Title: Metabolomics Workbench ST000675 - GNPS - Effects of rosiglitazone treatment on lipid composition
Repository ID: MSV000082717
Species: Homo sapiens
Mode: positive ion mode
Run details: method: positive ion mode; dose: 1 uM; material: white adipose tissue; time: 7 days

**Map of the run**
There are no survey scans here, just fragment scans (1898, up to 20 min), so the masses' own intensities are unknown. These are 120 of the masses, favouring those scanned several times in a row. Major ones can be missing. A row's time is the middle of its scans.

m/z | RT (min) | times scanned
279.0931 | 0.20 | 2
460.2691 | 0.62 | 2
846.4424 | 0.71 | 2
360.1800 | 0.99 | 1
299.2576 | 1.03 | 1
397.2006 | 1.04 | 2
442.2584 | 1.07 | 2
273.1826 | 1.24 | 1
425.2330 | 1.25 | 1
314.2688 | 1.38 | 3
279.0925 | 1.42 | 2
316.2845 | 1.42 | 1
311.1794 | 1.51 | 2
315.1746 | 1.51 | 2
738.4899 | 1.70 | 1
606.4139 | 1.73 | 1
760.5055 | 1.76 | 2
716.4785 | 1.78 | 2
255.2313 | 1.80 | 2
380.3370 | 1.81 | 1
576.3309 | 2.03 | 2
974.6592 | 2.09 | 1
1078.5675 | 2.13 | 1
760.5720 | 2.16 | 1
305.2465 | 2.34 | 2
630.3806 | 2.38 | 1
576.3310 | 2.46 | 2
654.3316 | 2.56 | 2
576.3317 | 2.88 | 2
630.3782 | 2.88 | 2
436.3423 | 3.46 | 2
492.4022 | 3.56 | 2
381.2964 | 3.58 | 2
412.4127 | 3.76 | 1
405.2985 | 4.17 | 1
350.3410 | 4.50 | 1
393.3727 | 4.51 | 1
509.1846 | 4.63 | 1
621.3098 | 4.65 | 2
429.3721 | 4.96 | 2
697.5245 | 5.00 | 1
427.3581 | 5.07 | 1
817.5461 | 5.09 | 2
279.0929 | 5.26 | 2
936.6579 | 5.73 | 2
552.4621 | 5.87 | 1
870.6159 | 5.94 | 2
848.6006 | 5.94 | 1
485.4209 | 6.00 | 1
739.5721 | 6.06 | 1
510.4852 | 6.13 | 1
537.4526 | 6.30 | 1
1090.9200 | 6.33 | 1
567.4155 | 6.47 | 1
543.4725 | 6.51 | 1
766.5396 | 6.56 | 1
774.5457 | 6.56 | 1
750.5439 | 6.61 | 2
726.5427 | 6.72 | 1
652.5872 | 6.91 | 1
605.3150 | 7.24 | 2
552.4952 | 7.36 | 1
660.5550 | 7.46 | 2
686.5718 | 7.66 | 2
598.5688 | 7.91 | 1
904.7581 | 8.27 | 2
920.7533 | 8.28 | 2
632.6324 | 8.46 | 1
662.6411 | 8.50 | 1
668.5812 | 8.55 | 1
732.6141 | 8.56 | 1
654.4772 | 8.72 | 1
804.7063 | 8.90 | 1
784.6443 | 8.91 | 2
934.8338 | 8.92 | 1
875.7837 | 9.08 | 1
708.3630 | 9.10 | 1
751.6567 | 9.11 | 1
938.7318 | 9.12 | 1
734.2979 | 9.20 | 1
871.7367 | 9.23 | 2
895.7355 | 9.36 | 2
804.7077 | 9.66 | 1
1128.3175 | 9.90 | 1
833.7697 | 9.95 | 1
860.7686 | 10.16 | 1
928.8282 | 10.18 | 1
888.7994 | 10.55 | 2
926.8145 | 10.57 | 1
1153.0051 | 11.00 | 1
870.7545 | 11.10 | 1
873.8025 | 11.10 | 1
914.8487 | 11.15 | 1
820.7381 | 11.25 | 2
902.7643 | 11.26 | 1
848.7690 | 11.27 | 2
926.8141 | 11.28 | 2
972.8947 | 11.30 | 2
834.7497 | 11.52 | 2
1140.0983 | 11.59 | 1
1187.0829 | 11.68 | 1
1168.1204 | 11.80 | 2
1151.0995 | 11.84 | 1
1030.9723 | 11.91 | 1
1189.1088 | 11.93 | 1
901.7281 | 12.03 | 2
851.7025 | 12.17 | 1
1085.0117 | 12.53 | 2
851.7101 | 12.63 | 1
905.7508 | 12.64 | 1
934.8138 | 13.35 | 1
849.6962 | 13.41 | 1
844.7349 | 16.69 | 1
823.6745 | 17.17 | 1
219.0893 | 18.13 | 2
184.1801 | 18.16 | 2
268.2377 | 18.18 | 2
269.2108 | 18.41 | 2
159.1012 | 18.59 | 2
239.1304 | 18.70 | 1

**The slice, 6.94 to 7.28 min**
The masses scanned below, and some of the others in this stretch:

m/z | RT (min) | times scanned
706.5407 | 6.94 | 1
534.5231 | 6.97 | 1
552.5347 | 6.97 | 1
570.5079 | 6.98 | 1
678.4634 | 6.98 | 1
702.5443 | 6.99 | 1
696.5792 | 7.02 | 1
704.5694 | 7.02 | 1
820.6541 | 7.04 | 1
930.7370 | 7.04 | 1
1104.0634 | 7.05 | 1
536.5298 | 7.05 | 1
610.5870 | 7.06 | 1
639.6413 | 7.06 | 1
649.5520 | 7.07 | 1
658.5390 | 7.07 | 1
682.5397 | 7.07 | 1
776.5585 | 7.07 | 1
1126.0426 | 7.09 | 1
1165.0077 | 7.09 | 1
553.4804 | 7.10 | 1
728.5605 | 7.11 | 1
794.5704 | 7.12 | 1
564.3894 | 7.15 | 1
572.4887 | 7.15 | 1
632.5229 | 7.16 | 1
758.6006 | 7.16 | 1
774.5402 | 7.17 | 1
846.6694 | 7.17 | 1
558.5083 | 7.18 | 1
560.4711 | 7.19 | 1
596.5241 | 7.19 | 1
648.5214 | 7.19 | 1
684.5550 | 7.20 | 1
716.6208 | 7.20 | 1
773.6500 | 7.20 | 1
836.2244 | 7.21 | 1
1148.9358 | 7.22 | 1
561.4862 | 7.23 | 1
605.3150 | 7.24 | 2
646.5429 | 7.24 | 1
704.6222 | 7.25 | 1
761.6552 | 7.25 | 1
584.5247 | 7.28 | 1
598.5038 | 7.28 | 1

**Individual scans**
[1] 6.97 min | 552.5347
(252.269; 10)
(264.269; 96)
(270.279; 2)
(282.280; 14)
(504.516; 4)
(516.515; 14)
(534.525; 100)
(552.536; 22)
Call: Lipid: Cer 18:1;O2/17:0 (C35H69NO3, [M+H]+).
Assigned peaks: 252.269 = C17H34N+; 264.269 = C18H34N+; 282.280 = C18H36NO+; 504.516 = C34H66NO+ (CH4O2 lost); 516.515 = C35H66NO+ (2 H2O lost); 534.525 = C35H68NO2+ (H2O lost); 552.536 = precursor

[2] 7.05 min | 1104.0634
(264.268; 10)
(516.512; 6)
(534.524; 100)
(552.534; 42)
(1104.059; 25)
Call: Appears at about the same time as scan 1, and the two masses fit one molecule, C35H69NO3, as [M+H]+ there and [2M+H]+ here. The ion is then C70H139N2O6+.

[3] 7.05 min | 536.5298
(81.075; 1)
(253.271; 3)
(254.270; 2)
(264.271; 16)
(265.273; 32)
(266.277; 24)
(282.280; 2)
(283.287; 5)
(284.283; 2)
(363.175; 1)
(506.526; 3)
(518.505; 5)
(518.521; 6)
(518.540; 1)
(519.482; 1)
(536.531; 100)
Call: Best ion formula, uncertain: C35H68NO2+. The selected precursor is its M+2 isotope peak.

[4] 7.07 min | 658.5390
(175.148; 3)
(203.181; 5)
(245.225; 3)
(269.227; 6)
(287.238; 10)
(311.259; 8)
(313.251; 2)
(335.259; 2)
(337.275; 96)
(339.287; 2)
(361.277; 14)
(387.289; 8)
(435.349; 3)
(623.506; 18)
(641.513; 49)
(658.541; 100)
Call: Level 3: DG 38:6 | C41H68O5 | [M+NH4]+.
Assigned peaks: 203.181 = C15H23+; 269.227 = C20H29+; 287.238 = C20H31O+; 311.259 = C19H35O3+; 337.275 = C21H37O3+; 361.277 = C26H35N+•; 387.289 = C25H39O3+; 623.506 = C41H67O4+ (H2O + NH3 lost); 641.513 = C41H69O5+ (NH3 lost); 658.541 = precursor

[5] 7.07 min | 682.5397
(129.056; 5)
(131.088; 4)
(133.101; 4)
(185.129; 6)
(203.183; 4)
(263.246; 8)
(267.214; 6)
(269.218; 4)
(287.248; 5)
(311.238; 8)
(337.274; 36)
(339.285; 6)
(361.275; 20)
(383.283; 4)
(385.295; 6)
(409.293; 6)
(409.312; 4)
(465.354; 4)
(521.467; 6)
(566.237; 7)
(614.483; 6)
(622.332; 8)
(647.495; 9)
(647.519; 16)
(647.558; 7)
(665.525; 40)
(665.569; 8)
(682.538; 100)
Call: Best ion formula, uncertain: C43H72NO5+.

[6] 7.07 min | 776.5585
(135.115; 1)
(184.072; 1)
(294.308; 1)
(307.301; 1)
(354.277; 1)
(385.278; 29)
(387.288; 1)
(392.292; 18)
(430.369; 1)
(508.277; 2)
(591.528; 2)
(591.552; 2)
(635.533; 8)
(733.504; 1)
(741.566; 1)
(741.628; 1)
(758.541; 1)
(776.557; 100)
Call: A weak lead: PE O-40:7, C45H78NO7P, [M+H]+. (p = 0.50).
Assigned peaks: 385.278 = C28H35N+•; 387.288 = C25H39O3+; 392.292 = C20H43NO4P+; 430.369 = C28H48NO2+; 776.557 = precursor

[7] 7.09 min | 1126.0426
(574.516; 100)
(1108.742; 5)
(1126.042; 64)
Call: Best ion formula, uncertain: C70H138N2NaO6+. This ion alone may not settle the call. Much of the strong signal is not assigned to this ion.

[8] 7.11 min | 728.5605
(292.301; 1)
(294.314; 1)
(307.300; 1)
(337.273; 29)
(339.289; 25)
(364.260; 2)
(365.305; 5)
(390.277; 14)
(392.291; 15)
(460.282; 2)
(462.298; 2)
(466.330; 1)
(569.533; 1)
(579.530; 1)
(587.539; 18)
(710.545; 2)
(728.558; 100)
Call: [M+H]+ of PE O-36:3, C41H78NO7P. (p = 0.95).
Assigned peaks: 294.314 = C20H40N+; 307.300 = C21H39O+; 337.273 = C21H37O3+; 339.289 = C21H39O3+; 364.260 = C18H39NO4P+; 365.305 = C23H41O3+; 390.277 = C20H41NO4P+; 392.291 = C20H43NO4P+; 460.282 = C23H43NO6P+; 462.298 = C23H45NO6P+; 587.539 = C39H71O3+ (C2H8NO4P lost); 710.545 = C41H77NO6P+ (H2O lost); 728.558 = precursor

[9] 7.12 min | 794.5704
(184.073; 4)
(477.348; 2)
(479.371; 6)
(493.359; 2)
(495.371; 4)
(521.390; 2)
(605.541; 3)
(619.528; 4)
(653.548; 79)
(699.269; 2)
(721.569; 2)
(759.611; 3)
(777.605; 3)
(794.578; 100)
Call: [M+H]+ of PE 40:5, C45H80NO8P (rule-based lipid annotation).
Assigned peaks: 479.371 = C29H51O5+; 619.528 = C39H71O5+ (C6H10NO3P lost); 794.578 = precursor

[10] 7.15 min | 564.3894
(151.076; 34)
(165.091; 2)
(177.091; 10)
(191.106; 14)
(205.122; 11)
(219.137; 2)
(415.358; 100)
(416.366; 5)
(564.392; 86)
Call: Candidate ion formulas, none certain: C32H54NO7+, score 0.67. Assuming C32H54NO7+: fragment formulas: 415.358 C28H47O2+, 205.122 C13H17O2+, 191.106 C12H15O2+, 177.091 C11H13O2+, 151.076 C9H11O2+. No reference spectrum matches.

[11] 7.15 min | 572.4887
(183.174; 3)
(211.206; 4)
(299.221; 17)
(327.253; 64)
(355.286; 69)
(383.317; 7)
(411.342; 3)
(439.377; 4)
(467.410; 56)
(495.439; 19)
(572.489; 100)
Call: Likely formula C33H62O6 ([M+NH4]+, ion C33H66NO6+). (p = 0.99).
Assigned peaks: 183.174 = C12H23O+; 211.206 = C14H27O+; 299.221 = C17H31O4+; 327.253 = C19H35O4+; 355.286 = C21H39O4+; 383.317 = C23H43O4+ (C10H23NO2 lost); 439.377 = C27H51O4+ (C6H15NO2 lost); 467.410 = C29H55O4+ (C4H11NO2 lost); 495.439 = C31H59O4+ (C2H7NO2 lost); 572.489 = precursor

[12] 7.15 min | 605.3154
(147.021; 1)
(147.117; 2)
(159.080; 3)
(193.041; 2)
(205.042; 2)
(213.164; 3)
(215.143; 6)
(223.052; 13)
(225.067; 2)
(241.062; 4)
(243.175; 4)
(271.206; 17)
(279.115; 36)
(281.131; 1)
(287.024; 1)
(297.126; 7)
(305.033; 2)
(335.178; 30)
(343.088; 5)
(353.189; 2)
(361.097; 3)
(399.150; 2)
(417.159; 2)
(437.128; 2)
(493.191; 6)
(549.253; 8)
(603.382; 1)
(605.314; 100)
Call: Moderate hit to Bis (2,4-di-tert-butylphenyl) pentaerythritol diphosphite, CC(C)(C)c1ccc(OP2OCC3(CO2)COP(Oc2ccc(C(C)(C)C)cc2C(C)(C)C)OC3)c(C(C)(C)C)c1; C33H50O6P2 as [M+H]+. The formula is firmer than the structure.
Assigned peaks: 159.080 = C11H11O+; 213.164 = C16H21+; 215.143 = C15H19O+; 223.052 = C11H12O3P+; 243.175 = C17H23O+; 271.206 = C19H27O+; 279.115 = C15H20O3P+; 335.178 = C19H28O3P+; 605.314 = precursor

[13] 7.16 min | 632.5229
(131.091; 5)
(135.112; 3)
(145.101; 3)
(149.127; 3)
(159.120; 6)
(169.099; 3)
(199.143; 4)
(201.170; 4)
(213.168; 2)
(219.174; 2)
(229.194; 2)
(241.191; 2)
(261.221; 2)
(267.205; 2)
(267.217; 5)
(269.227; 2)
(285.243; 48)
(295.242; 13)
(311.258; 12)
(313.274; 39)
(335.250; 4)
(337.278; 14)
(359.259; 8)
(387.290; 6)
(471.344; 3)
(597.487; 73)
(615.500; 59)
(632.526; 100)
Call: Lipid: DG 36:5 (C39H66O5, [M+NH4]+).
Assigned peaks: 285.243 = C17H33O3+; 295.242 = C22H31+; 311.258 = C19H35O3+; 313.274 = C19H37O3+; 337.278 = C24H35N+•; 359.259 = C23H35O3+; 387.290 = C25H39O3+; 597.487 = C39H65O4+ (H2O + NH3 lost); 615.500 = C39H67O5+ (NH3 lost); 632.526 = precursor

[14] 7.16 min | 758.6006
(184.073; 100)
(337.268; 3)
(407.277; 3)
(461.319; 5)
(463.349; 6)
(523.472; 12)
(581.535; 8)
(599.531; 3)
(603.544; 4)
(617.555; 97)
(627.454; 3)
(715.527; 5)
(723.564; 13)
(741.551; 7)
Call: Precursor ion composition C43H85NO7P+; no structure assigned.
Assigned peaks: 184.073 = C5H15NO4P+; 523.472 = C33H63O4+

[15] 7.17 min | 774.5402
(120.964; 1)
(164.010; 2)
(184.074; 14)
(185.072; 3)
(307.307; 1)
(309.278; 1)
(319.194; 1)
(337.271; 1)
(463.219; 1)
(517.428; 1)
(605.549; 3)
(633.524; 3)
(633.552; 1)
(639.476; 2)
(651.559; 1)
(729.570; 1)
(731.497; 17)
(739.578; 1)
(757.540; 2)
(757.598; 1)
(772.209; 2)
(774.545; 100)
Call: Best ion formula, uncertain: C43H78NNaO7P+. (p = 0.77).
Assigned peaks: 337.271 = C19H38NaO3+; 517.428 = C33H57O4+; 731.497 = C41H73NaO7P+ (C2H5N lost); 757.540 = C43H77NNaO6P+•; 774.545 = precursor

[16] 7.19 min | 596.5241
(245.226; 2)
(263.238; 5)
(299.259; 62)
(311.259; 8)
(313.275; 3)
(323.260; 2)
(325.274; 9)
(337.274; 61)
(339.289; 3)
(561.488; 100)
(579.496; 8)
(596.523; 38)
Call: Fragments are those of a diacylglycerol. Mass fits DG 15:0_18:2, C36H66O5, as [M+NH4]+.
Assigned peaks: 263.238 = C18H31O+; 299.259 = C18H35O3+; 311.259 = C19H35O3+; 325.274 = C20H37O3+; 337.274 = C21H37O3+; 561.488 = C36H65O4+ (H2O + NH3 lost); 579.496 = C36H67O5+ (NH3 lost); 596.523 = precursor

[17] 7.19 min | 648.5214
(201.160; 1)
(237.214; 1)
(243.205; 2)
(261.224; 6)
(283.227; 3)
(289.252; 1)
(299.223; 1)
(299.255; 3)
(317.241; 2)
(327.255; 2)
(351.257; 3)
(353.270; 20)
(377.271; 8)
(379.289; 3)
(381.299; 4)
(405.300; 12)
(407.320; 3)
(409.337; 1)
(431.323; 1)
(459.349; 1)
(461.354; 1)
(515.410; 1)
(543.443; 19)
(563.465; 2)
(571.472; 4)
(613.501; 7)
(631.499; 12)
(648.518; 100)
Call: Lipid: TG 36:4 (C39H66O6, [M+NH4]+).
Assigned peaks: 283.227 = C17H31O3+; 289.252 = C20H33O+; 299.223 = C17H31O4+; 351.257 = C24H33NO+•; 353.270 = C21H37O4+; 377.271 = C23H37O4+; 381.299 = C23H41O4+; 405.300 = C25H41O4+; 459.349 = C29H47O4+ (C10H23NO2 lost); 515.410 = C33H55O4+ (C6H15NO2 lost); 543.443 = C35H59O4+ (C4H11NO2 lost); 563.465 = C35H63O5+ (C4H7NO lost); 571.472 = C37H63O4+ (C2H7NO2 lost); 648.518 = precursor

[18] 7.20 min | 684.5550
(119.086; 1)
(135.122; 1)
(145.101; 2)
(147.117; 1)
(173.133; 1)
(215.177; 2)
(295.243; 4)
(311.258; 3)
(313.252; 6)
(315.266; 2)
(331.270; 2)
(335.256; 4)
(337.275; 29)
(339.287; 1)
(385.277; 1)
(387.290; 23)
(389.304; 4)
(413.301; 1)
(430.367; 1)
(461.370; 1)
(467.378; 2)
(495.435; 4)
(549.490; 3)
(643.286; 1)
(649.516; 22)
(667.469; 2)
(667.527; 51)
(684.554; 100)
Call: Fragments are those of a diacylglycerol. Mass fits DG 18:2_22:5, C43H70O5, as [M+NH4]+.
Assigned peaks: 295.243 = C22H31+; 311.258 = C19H35O3+; 313.252 = C22H33O+; 335.256 = C21H35O3+; 337.275 = C21H37O3+; 387.290 = C25H39O3+; 389.304 = C25H41O3+; 549.490 = C35H65O4+ (C8H9NO lost); 649.516 = C43H69O4+ (H2O + NH3 lost); 667.527 = C43H71O5+ (NH3 lost); 684.554 = precursor

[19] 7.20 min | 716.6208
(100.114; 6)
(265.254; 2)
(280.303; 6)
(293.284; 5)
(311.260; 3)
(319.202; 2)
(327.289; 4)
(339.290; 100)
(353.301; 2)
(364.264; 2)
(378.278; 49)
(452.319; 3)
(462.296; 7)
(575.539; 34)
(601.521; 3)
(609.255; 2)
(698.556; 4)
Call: Candidate ion formulas, none certain: C45H82NO5+, score 0.18. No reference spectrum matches.

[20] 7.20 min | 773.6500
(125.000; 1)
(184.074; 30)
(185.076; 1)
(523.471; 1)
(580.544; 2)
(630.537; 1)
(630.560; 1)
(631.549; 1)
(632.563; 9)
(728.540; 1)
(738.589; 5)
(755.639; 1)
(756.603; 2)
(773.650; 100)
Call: Level 3: SM 39:1;O2 | C44H89N2O6P | [M+H]+.
Assigned peaks: 184.074 = C5H15NO4P+; 630.560 = C37H77NO4P+ (C7H13NO2 lost); 773.650 = precursor

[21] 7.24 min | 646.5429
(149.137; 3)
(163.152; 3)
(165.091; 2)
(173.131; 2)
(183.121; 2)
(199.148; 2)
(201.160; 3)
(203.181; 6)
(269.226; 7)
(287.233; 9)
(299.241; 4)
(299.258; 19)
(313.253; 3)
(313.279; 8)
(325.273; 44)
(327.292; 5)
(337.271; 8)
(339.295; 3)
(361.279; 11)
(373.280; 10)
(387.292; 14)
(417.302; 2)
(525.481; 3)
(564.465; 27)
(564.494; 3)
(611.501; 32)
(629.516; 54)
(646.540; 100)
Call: Formula only (level 4): ion C40H72NO5+; adduct uncertain.
Assigned peaks: 203.181 = C15H23+; 269.226 = C20H29+; 299.258 = C18H35O3+; 313.253 = C22H33O+; 313.279 = C22H35N+•; 325.273 = C20H37O3+; 417.302 = C26H41O4+; 564.465 = C34H62NO5+ (C6H10 lost); 611.501 = C40H67O4+ (H2O + NH3 lost); 629.516 = C40H69O5+ (NH3 lost); 646.540 = precursor

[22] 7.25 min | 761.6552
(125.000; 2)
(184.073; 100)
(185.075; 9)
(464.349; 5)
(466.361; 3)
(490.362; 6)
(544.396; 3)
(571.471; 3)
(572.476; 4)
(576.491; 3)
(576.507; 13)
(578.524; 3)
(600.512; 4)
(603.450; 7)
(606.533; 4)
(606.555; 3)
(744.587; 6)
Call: sphingomyelin; SM 38:0;O2; C43H89N2O6P; [M+H]+. Only the total of carbons and double bonds is known.
Assigned peaks: 184.073 = C5H15NO4P+; 464.349 = C24H51NO5P+; 600.512 = C35H71NO4P+ (C8H19NO2 lost)

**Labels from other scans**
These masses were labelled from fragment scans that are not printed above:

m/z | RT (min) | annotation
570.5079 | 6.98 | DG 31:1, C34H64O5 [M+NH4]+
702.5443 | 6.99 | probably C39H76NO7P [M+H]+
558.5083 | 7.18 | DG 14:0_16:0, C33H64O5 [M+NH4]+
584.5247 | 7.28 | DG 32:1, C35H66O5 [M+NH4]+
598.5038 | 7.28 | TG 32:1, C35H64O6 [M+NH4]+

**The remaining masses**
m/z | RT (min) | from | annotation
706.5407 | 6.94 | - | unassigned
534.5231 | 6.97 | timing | probably [M+H-H2O]+ of the molecule that gives 552.5347 (Cer 18:1;O2/17:0)
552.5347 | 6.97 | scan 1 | Cer 18:1;O2/17:0, C35H69NO3 [M+H]+
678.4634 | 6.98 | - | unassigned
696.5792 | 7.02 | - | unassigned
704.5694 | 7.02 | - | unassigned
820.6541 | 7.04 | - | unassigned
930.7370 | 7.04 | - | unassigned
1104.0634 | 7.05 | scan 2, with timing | probably [2M+H]+ of the molecule that gives 552.5347 (Cer 18:1;O2/17:0)
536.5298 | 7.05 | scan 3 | perhaps an isotope peak of C35H68NO2+
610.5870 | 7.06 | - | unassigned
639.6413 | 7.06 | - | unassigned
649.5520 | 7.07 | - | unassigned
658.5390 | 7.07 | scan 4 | DG 38:6, C41H68O5 [M+NH4]+
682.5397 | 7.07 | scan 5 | tentatively C43H72NO5+
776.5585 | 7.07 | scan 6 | tentatively PE O-40:7, C45H78NO7P [M+H]+
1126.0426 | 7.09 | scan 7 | tentatively C70H138N2NaO6+ (the spectrum may be mixed)
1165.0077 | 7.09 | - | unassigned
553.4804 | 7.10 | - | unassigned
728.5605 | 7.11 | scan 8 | PE O-36:3, C41H78NO7P [M+H]+
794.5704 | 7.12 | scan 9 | PE 40:5, C45H80NO8P [M+H]+
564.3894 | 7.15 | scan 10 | unassigned
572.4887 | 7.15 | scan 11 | probably C33H62O6 [M+NH4]+
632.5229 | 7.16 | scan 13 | DG 36:5, C39H66O5 [M+NH4]+
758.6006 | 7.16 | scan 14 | C43H85NO7P+
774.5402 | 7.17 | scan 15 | tentatively C43H78NNaO7P+
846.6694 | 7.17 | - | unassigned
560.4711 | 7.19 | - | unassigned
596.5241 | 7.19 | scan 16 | DG 15:0_18:2, C36H66O5 [M+NH4]+
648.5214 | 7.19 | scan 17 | TG 36:4, C39H66O6 [M+NH4]+
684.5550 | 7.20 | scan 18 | DG 18:2_22:5, C43H70O5 [M+NH4]+
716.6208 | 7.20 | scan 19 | unassigned
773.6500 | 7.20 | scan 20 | SM 39:1;O2, C44H89N2O6P [M+H]+
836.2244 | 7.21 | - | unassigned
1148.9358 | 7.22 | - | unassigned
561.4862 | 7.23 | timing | probably [M+H-H2O]+ of the molecule that gives 596.5241 (DG 15:0_18:2)
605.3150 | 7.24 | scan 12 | tentatively Bis (2,4-di-tert-butylphenyl) pentaerythritol diphosphite or an isomer, C33H50O6P2 [M+H]+, usually a lab contaminant
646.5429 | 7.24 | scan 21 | C40H72NO5+
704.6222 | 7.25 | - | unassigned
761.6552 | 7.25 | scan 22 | SM 38:0;O2, C43H89N2O6P [M+H]+

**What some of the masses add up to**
- At 6.97 min, 3 masses probably come from one molecule, Cer 18:1;O2/17:0 (C35H69NO3): 552.5347 [M+H]+, 534.5231 [M+H-H2O]+ and 1104.0634 [2M+H]+.
- At 7.19 min, 2 masses probably come from one molecule, DG 15:0_18:2 (C36H66O5): 596.5241 [M+NH4]+ and 561.4862 [M+H-H2O]+.